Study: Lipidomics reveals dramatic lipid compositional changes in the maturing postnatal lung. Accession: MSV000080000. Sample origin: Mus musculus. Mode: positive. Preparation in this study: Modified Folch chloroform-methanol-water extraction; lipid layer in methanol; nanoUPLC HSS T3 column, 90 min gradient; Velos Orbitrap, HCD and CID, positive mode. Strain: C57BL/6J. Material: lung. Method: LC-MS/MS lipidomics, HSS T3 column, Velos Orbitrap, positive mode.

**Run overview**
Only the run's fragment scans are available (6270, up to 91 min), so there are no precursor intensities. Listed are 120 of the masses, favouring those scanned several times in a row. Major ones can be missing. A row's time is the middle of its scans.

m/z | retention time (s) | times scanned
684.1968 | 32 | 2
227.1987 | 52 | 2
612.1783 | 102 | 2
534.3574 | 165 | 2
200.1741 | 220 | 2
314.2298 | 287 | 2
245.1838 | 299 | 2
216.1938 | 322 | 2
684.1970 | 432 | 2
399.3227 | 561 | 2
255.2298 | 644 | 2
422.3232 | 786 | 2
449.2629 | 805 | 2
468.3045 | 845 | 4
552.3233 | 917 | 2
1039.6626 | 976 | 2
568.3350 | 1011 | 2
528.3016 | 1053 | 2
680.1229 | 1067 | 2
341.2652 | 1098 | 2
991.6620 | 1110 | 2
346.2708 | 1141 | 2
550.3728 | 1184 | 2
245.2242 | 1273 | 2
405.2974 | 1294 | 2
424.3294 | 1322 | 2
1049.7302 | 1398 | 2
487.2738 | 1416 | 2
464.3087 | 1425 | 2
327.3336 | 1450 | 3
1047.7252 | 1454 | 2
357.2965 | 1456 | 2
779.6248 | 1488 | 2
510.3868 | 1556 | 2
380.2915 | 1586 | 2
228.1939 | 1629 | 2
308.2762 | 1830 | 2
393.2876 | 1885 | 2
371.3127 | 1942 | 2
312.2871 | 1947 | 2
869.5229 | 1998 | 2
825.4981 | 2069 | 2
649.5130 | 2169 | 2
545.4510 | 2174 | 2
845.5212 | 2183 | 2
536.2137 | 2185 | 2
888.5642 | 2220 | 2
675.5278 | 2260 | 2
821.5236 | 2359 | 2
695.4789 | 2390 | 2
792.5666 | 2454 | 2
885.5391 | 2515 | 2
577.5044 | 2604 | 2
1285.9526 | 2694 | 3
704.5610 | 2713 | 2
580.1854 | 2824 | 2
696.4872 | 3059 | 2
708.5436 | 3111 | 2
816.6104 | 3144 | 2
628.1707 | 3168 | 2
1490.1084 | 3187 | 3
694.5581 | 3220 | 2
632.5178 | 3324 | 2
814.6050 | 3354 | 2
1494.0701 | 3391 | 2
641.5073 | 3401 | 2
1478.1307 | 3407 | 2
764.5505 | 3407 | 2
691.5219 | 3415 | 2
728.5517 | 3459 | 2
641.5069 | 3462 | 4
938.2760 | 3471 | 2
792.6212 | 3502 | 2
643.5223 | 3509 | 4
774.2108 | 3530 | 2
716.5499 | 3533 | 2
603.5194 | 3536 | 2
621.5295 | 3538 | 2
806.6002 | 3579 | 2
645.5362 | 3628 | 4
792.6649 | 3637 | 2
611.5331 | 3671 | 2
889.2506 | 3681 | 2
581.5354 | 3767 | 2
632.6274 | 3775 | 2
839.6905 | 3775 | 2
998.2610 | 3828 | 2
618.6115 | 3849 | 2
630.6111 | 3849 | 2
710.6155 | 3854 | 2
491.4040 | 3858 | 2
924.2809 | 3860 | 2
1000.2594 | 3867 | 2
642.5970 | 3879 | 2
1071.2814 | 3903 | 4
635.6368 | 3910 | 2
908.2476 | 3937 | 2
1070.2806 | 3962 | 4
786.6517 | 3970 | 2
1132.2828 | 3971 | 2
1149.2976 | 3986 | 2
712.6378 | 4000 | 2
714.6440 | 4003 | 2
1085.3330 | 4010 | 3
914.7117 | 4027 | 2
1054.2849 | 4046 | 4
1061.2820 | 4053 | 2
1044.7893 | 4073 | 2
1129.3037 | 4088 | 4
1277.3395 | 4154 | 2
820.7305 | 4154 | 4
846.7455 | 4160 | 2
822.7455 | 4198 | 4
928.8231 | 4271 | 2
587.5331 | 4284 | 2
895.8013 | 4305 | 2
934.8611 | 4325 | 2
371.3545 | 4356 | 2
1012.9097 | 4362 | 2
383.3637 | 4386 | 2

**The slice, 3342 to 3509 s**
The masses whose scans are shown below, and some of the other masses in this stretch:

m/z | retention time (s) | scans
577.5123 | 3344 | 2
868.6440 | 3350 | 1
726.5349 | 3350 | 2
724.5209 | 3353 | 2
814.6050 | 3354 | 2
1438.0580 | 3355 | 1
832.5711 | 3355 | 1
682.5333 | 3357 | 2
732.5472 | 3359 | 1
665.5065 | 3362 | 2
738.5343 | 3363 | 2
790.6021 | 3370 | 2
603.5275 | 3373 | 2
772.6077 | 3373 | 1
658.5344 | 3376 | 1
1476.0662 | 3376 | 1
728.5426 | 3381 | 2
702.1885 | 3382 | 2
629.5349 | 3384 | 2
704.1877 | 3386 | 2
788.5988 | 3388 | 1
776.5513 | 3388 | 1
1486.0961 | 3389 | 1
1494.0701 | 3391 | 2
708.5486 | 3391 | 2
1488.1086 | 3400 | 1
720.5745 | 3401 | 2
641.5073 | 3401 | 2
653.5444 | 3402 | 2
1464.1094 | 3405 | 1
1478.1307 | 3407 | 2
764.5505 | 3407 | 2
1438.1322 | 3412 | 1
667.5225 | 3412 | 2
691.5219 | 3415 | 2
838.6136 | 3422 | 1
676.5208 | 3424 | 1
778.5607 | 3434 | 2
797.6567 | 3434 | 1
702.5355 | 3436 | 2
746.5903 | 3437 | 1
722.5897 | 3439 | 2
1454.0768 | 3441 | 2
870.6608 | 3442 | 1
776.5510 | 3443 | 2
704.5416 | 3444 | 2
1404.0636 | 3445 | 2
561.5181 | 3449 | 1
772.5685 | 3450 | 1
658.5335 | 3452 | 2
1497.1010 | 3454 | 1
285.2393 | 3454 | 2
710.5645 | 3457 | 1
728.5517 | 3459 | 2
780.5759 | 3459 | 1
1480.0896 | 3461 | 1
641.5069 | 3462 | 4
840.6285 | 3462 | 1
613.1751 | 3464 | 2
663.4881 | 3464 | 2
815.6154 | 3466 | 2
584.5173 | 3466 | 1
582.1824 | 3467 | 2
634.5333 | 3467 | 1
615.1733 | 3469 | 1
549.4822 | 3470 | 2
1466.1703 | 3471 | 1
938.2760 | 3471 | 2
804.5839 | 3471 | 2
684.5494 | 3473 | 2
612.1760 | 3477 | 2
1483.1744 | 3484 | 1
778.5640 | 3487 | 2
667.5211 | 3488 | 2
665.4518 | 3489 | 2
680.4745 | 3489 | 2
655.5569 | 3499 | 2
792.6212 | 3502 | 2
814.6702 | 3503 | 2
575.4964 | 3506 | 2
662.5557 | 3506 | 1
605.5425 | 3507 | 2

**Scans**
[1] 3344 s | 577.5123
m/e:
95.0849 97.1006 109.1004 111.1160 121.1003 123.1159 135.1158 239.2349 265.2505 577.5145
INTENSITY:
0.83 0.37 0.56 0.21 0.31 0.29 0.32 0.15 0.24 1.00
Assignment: Composition C37H69O4+; not identified further. (p = 1.00). Class: Glycerolipids.
Peak formulas, by exact mass:
- 577.5145: C37H69O4+ precursor
- 265.2505: C18H33O+
- 239.2349: C16H31O+
- 135.1158: C10H15+
- 123.1159: C9H15+
- 121.1003: C9H13+
- 111.1160: C8H15+
- 109.1004: C8H13+
- 97.1006: C7H13+
- 95.0849: C7H11+

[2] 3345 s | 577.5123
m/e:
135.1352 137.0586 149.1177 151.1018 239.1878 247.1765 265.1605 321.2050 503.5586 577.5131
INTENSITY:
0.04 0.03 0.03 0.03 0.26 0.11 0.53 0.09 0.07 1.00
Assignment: Composition C37H69O4+; not identified further. A better scan would help confirm this.

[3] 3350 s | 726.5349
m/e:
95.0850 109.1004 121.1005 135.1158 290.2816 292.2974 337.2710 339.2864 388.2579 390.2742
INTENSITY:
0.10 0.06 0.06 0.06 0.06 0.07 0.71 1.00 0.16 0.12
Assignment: C41H77NO7P+; most likely C41H76NO7P as [M+H]+. No structure assigned. (p = 0.95).
Peak formulas, by exact mass:
- 390.2742: C20H41NO4P+
- 388.2579: C20H39NO4P+
- 339.2864: C21H39O3+
- 337.2710: C21H37O3+
- 292.2974: C20H38N+
- 290.2816: C20H36N+
- 135.1158: C10H15+
- 121.1005: C9H13+
- 109.1004: C8H13+
- 95.0850: C7H11+

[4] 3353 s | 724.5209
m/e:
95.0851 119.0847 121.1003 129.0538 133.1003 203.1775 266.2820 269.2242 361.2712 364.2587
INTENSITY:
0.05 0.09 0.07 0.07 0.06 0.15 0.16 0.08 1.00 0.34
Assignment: Composition C41H75NO7P+; not identified further. (p = 1.00). Class: Glycerophospholipids.
Peak formulas, by exact mass:
- 364.2587: C18H39NO4P+
- 361.2712: C23H37O3+
- 269.2242: C20H29+
- 266.2820: C18H36N+
- 203.1775: C15H23+
- 133.1003: C10H13+
- 129.0538: C6H9O3+
- 121.1003: C9H13+
- 119.0847: C9H11+
- 95.0851: C7H11+

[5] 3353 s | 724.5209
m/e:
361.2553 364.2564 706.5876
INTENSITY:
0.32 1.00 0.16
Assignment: Best ion formula, uncertain: C41H75NO7P+. Some main peaks are unassigned, so the spectrum may be mixed.

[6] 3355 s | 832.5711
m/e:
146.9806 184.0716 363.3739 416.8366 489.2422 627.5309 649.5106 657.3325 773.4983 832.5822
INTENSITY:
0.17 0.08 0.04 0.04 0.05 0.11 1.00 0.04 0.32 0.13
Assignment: Composition C46H84NNaO8P+; not identified further. (p = 0.91).
Peak formulas, by exact mass:
- 832.5822: C46H84NNaO8P+ precursor
- 627.5309: C41H71O4+
- 146.9806: C2H5NaO4P+

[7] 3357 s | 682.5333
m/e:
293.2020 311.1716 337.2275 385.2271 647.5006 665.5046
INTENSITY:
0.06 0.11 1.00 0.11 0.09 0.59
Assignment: Composition C43H72NO5+; not identified further. A better scan would help confirm this.

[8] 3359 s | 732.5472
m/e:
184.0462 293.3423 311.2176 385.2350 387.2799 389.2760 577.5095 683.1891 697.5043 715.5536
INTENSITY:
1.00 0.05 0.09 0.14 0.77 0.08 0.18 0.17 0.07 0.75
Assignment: Best ion formula, uncertain: C40H79NO8P+.

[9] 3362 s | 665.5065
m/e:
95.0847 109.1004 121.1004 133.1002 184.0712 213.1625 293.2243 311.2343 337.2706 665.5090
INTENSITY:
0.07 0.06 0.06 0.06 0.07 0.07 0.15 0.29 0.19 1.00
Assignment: Best ion formula, uncertain: C43H69O5+.
Peak formulas, by exact mass:
- 665.5090: C43H69O5+ precursor
- 337.2706: C21H37O3+
- 311.2343: C22H31O+
- 293.2243: C22H29+
- 213.1625: C16H21+
- 133.1002: C10H13+
- 121.1004: C9H13+
- 109.1004: C8H13+
- 95.0847: C7H11+

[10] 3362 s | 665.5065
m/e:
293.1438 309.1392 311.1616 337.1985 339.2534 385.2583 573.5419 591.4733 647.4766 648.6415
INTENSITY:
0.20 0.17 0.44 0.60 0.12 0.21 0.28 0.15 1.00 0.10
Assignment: Composition C43H69O5+; not identified further. A better scan would help confirm this.

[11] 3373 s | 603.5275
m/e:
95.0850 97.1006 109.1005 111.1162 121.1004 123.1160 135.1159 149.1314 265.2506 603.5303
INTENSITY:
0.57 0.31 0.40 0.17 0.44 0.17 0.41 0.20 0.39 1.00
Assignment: C39H71O4+; most likely C39H72O5 as [M+H-H2O]+. No structure assigned. (p = 0.96). Class: Glycerolipids.
Peak formulas, by exact mass:
- 603.5303: C39H71O4+ precursor
- 265.2506: C18H33O+
- 149.1314: C11H17+
- 135.1159: C10H15+
- 123.1160: C9H15+
- 121.1004: C9H13+
- 111.1162: C8H15+
- 109.1005: C8H13+
- 97.1006: C7H13+
- 95.0850: C7H11+

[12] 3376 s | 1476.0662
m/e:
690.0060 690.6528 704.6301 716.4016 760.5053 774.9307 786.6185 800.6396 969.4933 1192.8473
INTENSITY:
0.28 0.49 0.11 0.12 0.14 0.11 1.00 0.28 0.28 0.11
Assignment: Best ion formula, uncertain: C84H153N2O14P2+. Another ion of the same compound would help confirm this. Some main peaks are unassigned, so the spectrum may be mixed.

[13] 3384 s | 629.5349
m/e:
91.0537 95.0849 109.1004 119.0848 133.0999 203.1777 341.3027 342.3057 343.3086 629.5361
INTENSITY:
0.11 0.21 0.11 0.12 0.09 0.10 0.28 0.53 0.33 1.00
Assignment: Best ion formula, uncertain: C41H71O4+. The selected precursor is its M+2 isotope peak. (p = 0.65)

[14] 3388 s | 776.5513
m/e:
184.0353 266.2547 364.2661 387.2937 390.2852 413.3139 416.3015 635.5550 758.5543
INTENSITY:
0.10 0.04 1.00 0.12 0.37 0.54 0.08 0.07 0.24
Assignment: Best ion formula, uncertain: C45H79NO7P+. A better scan would help confirm this.

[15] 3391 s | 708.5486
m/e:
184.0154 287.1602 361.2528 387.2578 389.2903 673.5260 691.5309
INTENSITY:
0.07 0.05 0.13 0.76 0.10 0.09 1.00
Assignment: Composition C45H74NO5+; not identified further. A better scan would help confirm this.

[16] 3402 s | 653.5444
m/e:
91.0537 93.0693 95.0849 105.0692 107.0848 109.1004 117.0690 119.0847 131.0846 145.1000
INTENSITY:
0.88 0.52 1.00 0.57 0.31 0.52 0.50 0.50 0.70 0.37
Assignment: Composition C43H73O4+; not identified further. (p = 0.98). Class: Glycerolipids.
Peak formulas, by exact mass:
- 145.1000: C11H13+
- 131.0846: C10H11+
- 119.0847: C9H11+
- 117.0690: C9H9+
- 109.1004: C8H13+
- 107.0848: C8H11+
- 105.0692: C8H9+
- 95.0849: C7H11+
- 93.0693: C7H9+
- 91.0537: C7H7+

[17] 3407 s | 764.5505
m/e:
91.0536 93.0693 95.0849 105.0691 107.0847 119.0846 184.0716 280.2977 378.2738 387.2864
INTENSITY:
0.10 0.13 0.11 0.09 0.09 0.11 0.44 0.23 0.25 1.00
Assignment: Composition C44H79NO7P+; not identified further. (p = 1.00). Class: Glycerophospholipids.
Peak formulas, by exact mass:
- 387.2864: C25H39O3+
- 378.2738: C19H41NO4P+
- 280.2977: C19H38N+
- 184.0716: C5H15NO4P+
- 119.0846: C9H11+
- 107.0847: C8H11+
- 105.0691: C8H9+
- 95.0849: C7H11+
- 93.0693: C7H9+
- 91.0536: C7H7+

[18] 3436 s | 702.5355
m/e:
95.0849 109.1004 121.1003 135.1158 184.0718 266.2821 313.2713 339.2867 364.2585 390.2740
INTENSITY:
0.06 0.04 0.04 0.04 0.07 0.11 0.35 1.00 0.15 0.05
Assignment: Composition C39H77NO7P+; not identified further. (p = 0.99). Class: Glycerophospholipids.
Peak formulas, by exact mass:
- 390.2740: C20H41NO4P+
- 364.2585: C18H39NO4P+
- 339.2867: C21H39O3+
- 313.2713: C19H37O3+
- 266.2821: C18H36N+
- 184.0718: C5H15NO4P+
- 135.1158: C10H15+
- 121.1003: C9H13+
- 109.1004: C8H13+
- 95.0849: C7H11+

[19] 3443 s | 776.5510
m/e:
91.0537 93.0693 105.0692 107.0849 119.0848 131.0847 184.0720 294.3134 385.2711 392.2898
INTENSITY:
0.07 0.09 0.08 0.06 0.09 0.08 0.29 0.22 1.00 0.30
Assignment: Composition C45H79NO7P+; not identified further. (p = 1.00). Class: Glycerophospholipids.
Peak formulas, by exact mass:
- 392.2898: C20H43NO4P+
- 385.2711: C25H37O3+
- 294.3134: C20H40N+
- 184.0720: C5H15NO4P+
- 131.0847: C10H11+
- 119.0848: C9H11+
- 107.0849: C8H11+
- 105.0692: C8H9+
- 93.0693: C7H9+
- 91.0537: C7H7+

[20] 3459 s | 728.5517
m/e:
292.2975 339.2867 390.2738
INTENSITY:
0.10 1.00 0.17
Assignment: C41H79NO7P+; most likely C41H78NO7P as [M+H]+. No structure assigned. (p = 0.91). Class: Glycerophospholipids.
Peak formulas, by exact mass:
- 390.2738: C20H41NO4P+
- 339.2867: C21H39O3+
- 292.2975: C20H38N+

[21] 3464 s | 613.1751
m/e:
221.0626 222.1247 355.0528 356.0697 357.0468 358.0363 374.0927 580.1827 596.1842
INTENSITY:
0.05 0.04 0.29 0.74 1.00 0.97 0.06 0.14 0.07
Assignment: Tentative formulas, best first: C25H33N4O12S+ 0.08.

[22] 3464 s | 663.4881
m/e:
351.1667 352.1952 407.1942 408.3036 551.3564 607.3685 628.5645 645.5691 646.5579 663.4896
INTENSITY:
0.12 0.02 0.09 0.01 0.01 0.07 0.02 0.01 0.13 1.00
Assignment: Composition C41H68NaO5+; not identified further. Another ion of the same compound would help confirm this.

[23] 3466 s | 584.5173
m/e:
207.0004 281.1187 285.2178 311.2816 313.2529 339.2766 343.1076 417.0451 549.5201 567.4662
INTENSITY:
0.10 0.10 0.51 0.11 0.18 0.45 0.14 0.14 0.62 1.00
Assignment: Best ion formula, uncertain: C35H70NO5+. A better scan would help confirm this. Some main peaks are unassigned, so the spectrum may be mixed.

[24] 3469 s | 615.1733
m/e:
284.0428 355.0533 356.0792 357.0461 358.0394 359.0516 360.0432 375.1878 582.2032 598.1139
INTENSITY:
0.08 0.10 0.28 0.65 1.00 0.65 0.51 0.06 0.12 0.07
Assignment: Tentative formulas, best first: C27H32N2NaO13+ 0.14.

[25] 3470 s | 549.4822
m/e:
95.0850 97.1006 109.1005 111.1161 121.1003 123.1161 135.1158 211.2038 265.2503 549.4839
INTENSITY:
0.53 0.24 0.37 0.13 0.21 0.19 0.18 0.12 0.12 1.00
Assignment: Composition C35H65O4+; not identified further. (p = 0.99).
Peak formulas, by exact mass:
- 549.4839: C35H65O4+ precursor
- 265.2503: C18H33O+
- 211.2038: C14H27O+
- 135.1158: C10H15+
- 123.1161: C9H15+
- 121.1003: C9H13+
- 111.1161: C8H15+
- 109.1005: C8H13+
- 97.1006: C7H13+
- 95.0850: C7H11+

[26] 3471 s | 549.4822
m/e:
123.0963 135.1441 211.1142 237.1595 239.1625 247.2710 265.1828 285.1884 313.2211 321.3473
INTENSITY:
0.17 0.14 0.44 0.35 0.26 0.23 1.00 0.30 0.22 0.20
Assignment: Composition C35H65O4+; not identified further. A better scan would help confirm this.

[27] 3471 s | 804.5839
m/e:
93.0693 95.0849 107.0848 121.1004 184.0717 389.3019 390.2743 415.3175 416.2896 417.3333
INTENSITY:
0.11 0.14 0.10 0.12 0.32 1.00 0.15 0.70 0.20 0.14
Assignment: Best ion formula, uncertain: C47H83NO7P+. (p = 0.86). Class: Glycerophospholipids. A better scan would help confirm this.
Peak formulas, by exact mass:
- 417.3333: C27H45O3+
- 416.2896: C22H43NO4P+
- 415.3175: C27H43O3+
- 390.2743: C20H41NO4P+
- 389.3019: C25H41O3+
- 184.0717: C5H15NO4P+
- 121.1004: C9H13+
- 107.0848: C8H11+
- 95.0849: C7H11+
- 93.0693: C7H9+

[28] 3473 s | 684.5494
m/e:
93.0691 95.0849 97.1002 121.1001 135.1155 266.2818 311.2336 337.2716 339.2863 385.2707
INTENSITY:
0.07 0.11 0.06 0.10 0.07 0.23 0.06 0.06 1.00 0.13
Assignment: Composition C43H74NO5+; not identified further. (p = 1.00). Class: Glycerolipids.
Peak formulas, by exact mass:
- 385.2707: C25H37O3+
- 339.2863: C21H39O3+
- 337.2716: C21H37O3+
- 311.2336: C22H31O+
- 266.2818: C18H36N+
- 135.1155: C10H15+
- 121.1001: C9H13+
- 97.1002: C7H13+
- 95.0849: C7H11+
- 93.0691: C7H9+

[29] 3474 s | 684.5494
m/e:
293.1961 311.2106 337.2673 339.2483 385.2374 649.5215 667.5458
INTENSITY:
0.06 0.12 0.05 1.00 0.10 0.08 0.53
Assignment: Composition C43H74NO5+; not identified further. A better scan would help confirm this. Some main peaks are unassigned, so the spectrum may be mixed.

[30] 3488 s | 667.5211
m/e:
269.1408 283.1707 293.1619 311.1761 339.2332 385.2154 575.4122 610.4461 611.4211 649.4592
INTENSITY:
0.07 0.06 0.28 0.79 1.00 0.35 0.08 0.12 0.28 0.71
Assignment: Best ion formula, uncertain: C43H71O5+. A better scan would help confirm this.

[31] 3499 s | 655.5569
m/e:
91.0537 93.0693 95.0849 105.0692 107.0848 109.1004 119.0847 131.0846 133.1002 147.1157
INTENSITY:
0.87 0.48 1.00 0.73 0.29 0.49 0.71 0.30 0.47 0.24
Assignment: C43H75O4+; most likely C43H76O5 as [M+H-H2O]+. No structure assigned. (p = 0.97). Class: Glycerolipids.
Peak formulas, by exact mass:
- 147.1157: C11H15+
- 133.1002: C10H13+
- 131.0846: C10H11+
- 119.0847: C9H11+
- 109.1004: C8H13+
- 107.0848: C8H11+
- 105.0692: C8H9+
- 95.0849: C7H11+
- 93.0693: C7H9+
- 91.0537: C7H7+

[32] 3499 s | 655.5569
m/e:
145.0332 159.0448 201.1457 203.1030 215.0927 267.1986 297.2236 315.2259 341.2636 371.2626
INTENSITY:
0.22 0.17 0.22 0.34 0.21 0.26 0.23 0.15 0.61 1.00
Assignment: Composition C43H75O4+; not identified further. A better scan would help confirm this. Some main peaks are unassigned, so the spectrum may be mixed.

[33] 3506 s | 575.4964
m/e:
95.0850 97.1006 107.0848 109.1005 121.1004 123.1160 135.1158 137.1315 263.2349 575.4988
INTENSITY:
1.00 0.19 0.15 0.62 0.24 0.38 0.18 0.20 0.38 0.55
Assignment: C37H67O4+; most likely C37H68O5 as [M+H-H2O]+. No structure assigned. (p = 0.95). Class: Glycerolipids.
Peak formulas, by exact mass:
- 575.4988: C37H67O4+ precursor
- 263.2349: C18H31O+
- 137.1315: C10H17+
- 135.1158: C10H15+
- 123.1160: C9H15+
- 121.1004: C9H13+
- 109.1005: C8H13+
- 107.0848: C8H11+
- 97.1006: C7H13+
- 95.0850: C7H11+

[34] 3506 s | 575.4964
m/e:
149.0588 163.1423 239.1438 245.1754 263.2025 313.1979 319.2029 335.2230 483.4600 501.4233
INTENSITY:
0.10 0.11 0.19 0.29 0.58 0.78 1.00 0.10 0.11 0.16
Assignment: Composition C37H67O4+; not identified further. A better scan would help confirm this.

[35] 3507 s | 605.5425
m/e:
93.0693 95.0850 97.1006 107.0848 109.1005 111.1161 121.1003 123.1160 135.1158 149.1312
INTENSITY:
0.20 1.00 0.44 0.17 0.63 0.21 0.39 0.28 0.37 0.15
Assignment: C39H73O4+; most likely C39H74O5 as [M+H-H2O]+. No structure assigned. (p = 0.95). Class: Glycerolipids.
Peak formulas, by exact mass:
- 149.1312: C11H17+
- 135.1158: C10H15+
- 123.1160: C9H15+
- 121.1003: C9H13+
- 111.1161: C8H15+
- 109.1005: C8H13+
- 107.0848: C8H11+
- 97.1006: C7H13+
- 95.0850: C7H11+
- 93.0693: C7H9+

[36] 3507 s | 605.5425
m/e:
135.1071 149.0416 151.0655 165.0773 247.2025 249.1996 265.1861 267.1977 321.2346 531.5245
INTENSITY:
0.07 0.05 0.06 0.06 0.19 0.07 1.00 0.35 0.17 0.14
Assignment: Composition C39H73O4+; not identified further. A better scan would help confirm this.

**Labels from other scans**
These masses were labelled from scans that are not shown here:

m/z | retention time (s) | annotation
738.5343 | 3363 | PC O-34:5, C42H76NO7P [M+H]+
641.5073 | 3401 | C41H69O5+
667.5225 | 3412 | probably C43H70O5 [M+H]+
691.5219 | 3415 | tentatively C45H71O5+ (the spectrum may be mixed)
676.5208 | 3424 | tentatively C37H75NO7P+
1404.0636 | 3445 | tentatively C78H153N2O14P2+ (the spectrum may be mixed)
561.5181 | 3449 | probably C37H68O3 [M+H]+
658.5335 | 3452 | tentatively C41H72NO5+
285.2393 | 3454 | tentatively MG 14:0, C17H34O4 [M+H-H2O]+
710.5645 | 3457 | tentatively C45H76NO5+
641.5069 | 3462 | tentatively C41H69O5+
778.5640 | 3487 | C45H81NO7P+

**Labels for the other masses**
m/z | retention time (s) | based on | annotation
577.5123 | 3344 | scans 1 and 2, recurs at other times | C37H69O4+ (perhaps background, or a peak's tail)
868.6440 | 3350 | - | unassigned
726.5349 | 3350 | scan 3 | probably C41H76NO7P [M+H]+
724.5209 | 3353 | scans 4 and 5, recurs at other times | C41H75NO7P+ (perhaps background, or a peak's tail)
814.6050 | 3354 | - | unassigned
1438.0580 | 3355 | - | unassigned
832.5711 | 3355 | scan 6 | C46H84NNaO8P+
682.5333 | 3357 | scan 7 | probably C43H72NO5+
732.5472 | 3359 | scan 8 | tentatively C40H79NO8P+
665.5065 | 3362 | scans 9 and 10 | tentatively C43H69O5+
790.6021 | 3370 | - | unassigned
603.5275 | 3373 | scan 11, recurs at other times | probably C39H72O5 [M+H-H2O]+ (perhaps background, or a peak's tail)
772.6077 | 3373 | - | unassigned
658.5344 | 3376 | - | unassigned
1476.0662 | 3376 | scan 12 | tentatively C84H153N2O14P2+ (the spectrum may be mixed)
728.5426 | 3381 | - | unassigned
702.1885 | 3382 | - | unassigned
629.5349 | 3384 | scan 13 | perhaps an isotope peak of C41H71O4+
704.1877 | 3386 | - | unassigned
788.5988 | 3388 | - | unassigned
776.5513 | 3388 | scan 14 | tentatively C45H79NO7P+
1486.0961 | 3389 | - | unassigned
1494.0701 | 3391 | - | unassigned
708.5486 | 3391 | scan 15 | probably C45H74NO5+
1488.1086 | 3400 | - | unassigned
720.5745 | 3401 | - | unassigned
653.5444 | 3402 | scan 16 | C43H73O4+
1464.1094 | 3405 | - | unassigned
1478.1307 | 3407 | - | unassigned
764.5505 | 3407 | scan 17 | C44H79NO7P+
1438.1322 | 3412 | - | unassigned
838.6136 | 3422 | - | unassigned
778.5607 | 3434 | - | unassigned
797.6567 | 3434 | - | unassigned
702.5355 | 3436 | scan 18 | C39H77NO7P+
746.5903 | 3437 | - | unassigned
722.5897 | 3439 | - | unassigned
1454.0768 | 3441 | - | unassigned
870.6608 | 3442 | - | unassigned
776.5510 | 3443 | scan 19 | C45H79NO7P+
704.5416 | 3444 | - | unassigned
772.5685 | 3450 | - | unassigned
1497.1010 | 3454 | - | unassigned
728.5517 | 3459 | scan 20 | probably C41H78NO7P [M+H]+
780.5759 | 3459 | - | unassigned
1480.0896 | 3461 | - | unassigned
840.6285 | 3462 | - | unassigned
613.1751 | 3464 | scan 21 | unassigned
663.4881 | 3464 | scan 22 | probably C41H68NaO5+
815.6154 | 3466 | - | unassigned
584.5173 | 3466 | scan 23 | tentatively C35H70NO5+ (the spectrum may be mixed)
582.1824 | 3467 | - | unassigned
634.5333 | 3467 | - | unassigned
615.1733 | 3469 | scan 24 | unassigned
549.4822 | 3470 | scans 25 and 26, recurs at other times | C35H65O4+ (perhaps background, or a peak's tail)
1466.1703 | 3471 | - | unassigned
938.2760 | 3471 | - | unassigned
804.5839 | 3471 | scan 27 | tentatively C47H83NO7P+
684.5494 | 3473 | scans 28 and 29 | C43H74NO5+
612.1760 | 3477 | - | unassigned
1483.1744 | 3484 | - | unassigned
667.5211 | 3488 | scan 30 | tentatively C43H71O5+
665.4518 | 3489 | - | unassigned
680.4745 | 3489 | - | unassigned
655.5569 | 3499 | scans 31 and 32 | probably C43H76O5 [M+H-H2O]+
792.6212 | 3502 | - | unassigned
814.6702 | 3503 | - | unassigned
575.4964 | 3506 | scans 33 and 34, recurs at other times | probably C37H68O5 [M+H-H2O]+ (perhaps background, or a peak's tail)
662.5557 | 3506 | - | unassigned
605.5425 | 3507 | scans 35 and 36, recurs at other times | probably C39H74O5 [M+H-H2O]+ (perhaps background, or a peak's tail)